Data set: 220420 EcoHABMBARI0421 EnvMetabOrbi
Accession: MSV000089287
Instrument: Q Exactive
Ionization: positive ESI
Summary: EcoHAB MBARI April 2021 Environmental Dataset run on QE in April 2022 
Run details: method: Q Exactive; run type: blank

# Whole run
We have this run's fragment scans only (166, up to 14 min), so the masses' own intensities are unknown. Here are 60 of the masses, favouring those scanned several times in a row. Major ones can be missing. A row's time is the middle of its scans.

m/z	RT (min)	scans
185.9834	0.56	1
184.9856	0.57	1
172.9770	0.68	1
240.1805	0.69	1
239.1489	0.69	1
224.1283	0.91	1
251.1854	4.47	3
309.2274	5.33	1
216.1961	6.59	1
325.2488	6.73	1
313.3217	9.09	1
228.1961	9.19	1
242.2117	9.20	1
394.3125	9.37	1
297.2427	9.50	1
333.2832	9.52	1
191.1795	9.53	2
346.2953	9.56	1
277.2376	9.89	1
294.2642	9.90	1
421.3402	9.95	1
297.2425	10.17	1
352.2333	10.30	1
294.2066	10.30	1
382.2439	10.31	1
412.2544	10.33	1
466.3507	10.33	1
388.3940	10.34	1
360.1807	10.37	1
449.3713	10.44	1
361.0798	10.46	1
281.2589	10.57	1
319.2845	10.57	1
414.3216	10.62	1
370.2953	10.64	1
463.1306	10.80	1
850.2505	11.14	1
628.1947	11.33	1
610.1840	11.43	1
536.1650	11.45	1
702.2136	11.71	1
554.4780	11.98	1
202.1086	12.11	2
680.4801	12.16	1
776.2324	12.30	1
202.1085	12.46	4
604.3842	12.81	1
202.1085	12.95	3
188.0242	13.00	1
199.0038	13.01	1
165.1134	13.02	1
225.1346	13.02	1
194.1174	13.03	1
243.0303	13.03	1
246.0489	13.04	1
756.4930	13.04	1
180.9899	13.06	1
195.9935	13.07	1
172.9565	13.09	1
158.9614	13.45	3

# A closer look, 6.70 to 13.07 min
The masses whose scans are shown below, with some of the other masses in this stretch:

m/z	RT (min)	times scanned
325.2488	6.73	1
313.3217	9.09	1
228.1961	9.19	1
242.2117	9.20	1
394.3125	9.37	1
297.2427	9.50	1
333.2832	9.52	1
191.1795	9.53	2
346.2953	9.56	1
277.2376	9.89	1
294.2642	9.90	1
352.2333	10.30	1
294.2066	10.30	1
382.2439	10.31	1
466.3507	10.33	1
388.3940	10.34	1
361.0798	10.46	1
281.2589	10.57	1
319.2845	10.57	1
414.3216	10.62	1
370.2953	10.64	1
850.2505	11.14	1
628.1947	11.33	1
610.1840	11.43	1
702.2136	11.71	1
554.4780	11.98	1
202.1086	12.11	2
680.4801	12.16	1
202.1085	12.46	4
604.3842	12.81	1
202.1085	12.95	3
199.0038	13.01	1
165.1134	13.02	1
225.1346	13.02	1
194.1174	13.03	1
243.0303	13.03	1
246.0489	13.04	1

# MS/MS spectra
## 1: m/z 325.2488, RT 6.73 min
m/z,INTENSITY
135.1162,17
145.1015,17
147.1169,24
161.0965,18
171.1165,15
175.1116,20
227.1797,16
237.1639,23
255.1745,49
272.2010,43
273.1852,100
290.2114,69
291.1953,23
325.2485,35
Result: Losses from the precursor: H2O + NH3 to 290.2114. Ranked ion formulas (unconfirmed): C18H33N2O3+ 0.69. If right, neutral C18H32N2O3, [M+H]+. Under C18H33N2O3+: assigned ions: 290.2114 C18H28NO2+, 272.2010 C18H26NO+, 227.1797 C17H23+, 175.1116 C12H15O+, 171.1165 C13H15+, 161.0965 C11H13O+, 147.1169 C11H15+, 145.1015 C11H13+, 135.1162 C10H15+. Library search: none.

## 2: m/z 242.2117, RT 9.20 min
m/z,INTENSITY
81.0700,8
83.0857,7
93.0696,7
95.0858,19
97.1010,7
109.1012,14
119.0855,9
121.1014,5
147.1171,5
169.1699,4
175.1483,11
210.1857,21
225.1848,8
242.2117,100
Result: Tentatively methyl (Z)-13-aminotridec-8-enoate, COC(=O)CCCCCCC=CCCCCN or a related isomer (C14H27NO2, [M+H]+).
Fragment ions:
- 81.0700 C6H9+
- 83.0857 C6H11+
- 93.0696 C7H9+
- 95.0858 C7H11+
- 97.1010 C7H13+
- 109.1012 C8H13+
- 119.0855 C9H11+
- 121.1014 C9H13+
- 147.1171 C11H15+
- 175.1483 C13H19+
- 210.1857 C13H24NO+ loss of CH4O
- 225.1848 C14H25O2+ loss of NH3
- 242.2117 C14H28NO2+ (precursor)

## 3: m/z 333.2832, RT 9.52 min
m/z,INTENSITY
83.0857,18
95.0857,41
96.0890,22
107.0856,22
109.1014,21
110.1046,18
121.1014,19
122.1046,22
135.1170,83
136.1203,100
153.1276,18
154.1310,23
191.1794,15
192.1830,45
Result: Low-mass fragments fit 121.1014 C9H13+, 109.1014 C8H13+, 107.0856 C8H11+, 95.0857 C7H11+, 83.0857 C6H11+. No confident formula. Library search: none.

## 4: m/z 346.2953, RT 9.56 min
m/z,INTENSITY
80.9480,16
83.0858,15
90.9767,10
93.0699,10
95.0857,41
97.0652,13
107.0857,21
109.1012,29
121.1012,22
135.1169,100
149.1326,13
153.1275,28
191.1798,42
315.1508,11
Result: Ion C19H40NO4+, likely [M+NH4]+ of C19H36O4; structure open.
Fragment ions:
- 83.0858 C6H11+
- 93.0699 C7H9+
- 95.0857 C7H11+
- 97.0652 C6H9O+
- 107.0857 C8H11+
- 109.1012 C8H13+
- 121.1012 C9H13+
- 135.1169 C10H15+
- 149.1326 C11H17+
- 153.1275 C10H17O+

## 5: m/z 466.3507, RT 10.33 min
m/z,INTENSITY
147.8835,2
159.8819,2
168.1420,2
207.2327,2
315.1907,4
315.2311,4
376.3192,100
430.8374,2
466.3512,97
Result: Ion formula probably C25H49NNaO5+.
Fragment ions:
- 376.3192 C22H43NNaO2+ loss of C3H6O3
- 466.3512 C25H49NNaO5+ (precursor)

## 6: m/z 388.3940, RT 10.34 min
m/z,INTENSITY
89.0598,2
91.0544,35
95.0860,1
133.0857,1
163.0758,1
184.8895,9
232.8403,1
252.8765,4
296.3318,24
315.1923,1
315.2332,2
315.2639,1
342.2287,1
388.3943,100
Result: Ranked ion formulas (unconfirmed): C27H50N+ 0.74. Under C27H50N+: fragments: 296.3318 C20H42N+, 91.0544 C7H7+. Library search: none.

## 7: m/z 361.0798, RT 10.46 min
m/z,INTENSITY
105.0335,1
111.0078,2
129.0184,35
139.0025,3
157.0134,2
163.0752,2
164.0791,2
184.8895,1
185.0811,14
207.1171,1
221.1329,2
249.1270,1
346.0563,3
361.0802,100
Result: Ranked ion formulas (unconfirmed): C13H18N2O8P+ 0.82. If right, neutral C13H17N2O8P, [M+H]+. Under C13H18N2O8P+: assigned ions: 185.0811 C9H13O4+, 163.0752 C10H11O2+, 157.0134 C6H5O5+, 129.0184 C5H5O4+, 111.0078 C5H3O3+, 105.0335 C7H5O+. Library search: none.

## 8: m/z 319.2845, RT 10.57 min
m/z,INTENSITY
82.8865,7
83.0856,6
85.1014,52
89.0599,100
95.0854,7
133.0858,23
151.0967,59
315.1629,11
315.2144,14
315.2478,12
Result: Likely Triethylene Glycol Monododecyl Ether, CCCCCCCCCCCCOCCOCCOCCO or a close isomer (C18H38O4, [M+H]+).
Fragment ions:
- 83.0856 C6H11+
- 85.1014 C6H13+
- 95.0854 C7H11+
- 151.0967 C6H15O4+

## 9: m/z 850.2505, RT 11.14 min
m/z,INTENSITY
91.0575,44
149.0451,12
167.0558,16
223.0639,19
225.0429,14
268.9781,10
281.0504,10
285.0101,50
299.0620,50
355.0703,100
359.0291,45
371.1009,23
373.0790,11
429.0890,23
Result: Likely siloxane background ion.

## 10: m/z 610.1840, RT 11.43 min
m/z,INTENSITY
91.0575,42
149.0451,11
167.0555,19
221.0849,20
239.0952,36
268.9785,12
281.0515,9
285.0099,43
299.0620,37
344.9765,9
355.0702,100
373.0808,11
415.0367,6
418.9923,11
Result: Likely siloxane background ion.

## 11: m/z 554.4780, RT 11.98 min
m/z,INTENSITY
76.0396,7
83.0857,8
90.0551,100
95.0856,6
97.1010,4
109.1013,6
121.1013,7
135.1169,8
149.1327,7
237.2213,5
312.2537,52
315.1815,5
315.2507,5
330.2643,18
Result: Ion formula probably C33H64NO5+. The call may need more than this one scan.
Fragment ions:
- 76.0396 C2H6NO2+
- 83.0857 C6H11+
- 90.0551 C3H8NO2+
- 95.0856 C7H11+
- 97.1010 C7H13+
- 109.1013 C8H13+
- 121.1013 C9H13+
- 135.1169 C10H15+
- 149.1327 C11H17+
- 237.2213 C16H29O+
- 312.2537 C18H34NO3+
- 330.2643 C18H36NO4+

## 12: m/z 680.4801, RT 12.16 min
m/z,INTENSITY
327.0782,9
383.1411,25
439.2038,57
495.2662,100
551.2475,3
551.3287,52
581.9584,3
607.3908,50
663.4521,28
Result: Likely Tris(2,4-di-tert-butylphenyl)phosphate, CC(C)(C)c1ccc(OP(=O)(Oc2ccc(C(C)(C)C)cc2C(C)(C)C)Oc2ccc(C(C)(C)C)cc2C(C)(C)C)c(C(C)(C)C)c1 (C42H63O4P, [M+NH4]+).
Chance of each structure for C42H63O4P [M+NH4]+:
- 84% Tris(2,4-di-tert-butylphenyl)phosphate, CC(C)(C)c1ccc(OP(=O)(Oc2ccc(C(C)(C)C)cc2C(C)(C)C)Oc2ccc(C(C)(C)C)cc2C(C)(C)C)c(C(C)(C)C)c1
- 16% something else
Fragment ions:
- 327.0782 C18H16O4P+
- 383.1411 C22H24O4P+
- 439.2038 C26H32O4P+
- 495.2662 C30H40O4P+
- 551.3287 C34H48O4P+
- 607.3908 C38H56O4P+ loss of C4H11N

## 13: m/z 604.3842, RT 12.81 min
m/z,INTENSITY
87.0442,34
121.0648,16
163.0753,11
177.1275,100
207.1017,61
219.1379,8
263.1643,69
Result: Likely Cc1cc(CCC(=O)OCCOCCOCCOC(=O)CCc2cc(C)c(O)c(C(C)(C)C)c2)cc(C(C)(C)C)c1O (C34H50O8, [M+NH4]+).
Chance of each structure for C34H50O8 [M+NH4]+:
- 85% Cc1cc(CCC(=O)OCCOCCOCCOC(=O)CCc2cc(C)c(O)c(C(C)(C)C)c2)cc(C(C)(C)C)c1O
- 15% something else
Fragment ions:
- 87.0442 C4H7O2+
- 121.0648 C8H9O+
- 163.0753 C10H11O2+
- 177.1275 C12H17O+ (piece *Cc1cc(C)c(O)c(C(C)(C)C)c1)
- 207.1017 C12H15O3+
- 219.1379 C14H19O2+ (piece *C(=O)CCc1cc(C)c(O)c(C(C)(C)C)c1)
- 263.1643 C16H23O3+ (piece *CCOC(=O)CCc1cc(C)c(O)c(C(C)(C)C)c1)

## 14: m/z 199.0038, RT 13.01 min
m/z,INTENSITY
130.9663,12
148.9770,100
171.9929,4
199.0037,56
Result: Likely inorganic or metal-containing ion.

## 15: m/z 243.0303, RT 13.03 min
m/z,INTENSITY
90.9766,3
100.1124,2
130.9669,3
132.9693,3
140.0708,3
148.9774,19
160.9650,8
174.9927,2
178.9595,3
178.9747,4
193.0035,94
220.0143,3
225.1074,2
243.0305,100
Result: Likely metal adduct ion.

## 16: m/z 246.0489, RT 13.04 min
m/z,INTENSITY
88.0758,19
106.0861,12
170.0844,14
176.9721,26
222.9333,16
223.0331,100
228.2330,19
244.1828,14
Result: Likely metal adduct ion.

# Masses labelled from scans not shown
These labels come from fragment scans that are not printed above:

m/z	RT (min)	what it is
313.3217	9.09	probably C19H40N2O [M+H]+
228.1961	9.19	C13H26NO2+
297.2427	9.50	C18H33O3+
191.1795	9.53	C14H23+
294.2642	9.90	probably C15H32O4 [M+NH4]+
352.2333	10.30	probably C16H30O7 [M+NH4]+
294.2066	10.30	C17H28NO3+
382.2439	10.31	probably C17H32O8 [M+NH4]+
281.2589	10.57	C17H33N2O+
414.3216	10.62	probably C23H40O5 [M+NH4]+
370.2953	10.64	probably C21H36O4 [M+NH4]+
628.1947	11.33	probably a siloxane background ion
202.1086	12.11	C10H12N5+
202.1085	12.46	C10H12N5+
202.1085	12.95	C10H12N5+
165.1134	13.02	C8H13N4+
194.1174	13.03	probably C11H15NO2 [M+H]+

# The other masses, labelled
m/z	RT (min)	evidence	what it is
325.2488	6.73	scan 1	unknown
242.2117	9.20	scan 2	tentatively methyl (Z)-13-aminotridec-8-enoate or an isomer, C14H27NO2 [M+H]+
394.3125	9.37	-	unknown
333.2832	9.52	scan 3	unknown
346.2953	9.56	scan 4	probably C19H36O4 [M+NH4]+
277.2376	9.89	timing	probably [M+H]+ of the molecule that gives 294.2642 (C15H32O4)
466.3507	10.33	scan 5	tentatively C25H49NNaO5+
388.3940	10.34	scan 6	unknown
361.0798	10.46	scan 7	unknown
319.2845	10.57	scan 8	likely Triethylene Glycol Monododecyl Ether or an isomer, C18H38O4 [M+H]+, usually a lab contaminant
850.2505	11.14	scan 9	probably a siloxane background ion
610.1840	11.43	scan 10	probably a siloxane background ion
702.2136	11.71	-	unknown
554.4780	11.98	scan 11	tentatively C33H64NO5+
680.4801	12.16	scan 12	likely Tris(2,4-di-tert-butylphenyl)phosphate, C42H63O4P [M+NH4]+, usually a lab contaminant
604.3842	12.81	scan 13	likely Cc1cc(CCC(=O)OCCOCCOCCOC(=O)CCc2cc(C)c(O)c(C(C)(C)C)c2)cc(C(C)(C)C)c1O, C34H50O8 [M+NH4]+, usually a lab contaminant
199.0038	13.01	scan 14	probably an inorganic or metal-containing ion
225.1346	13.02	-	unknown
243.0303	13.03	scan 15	probably a metal adduct ion
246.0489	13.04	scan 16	probably a metal adduct ion

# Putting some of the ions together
- At 9.90 min, 2 masses probably come from one molecule, C15H32O4: 294.2642 [M+NH4]+ and 277.2376 [M+H]+.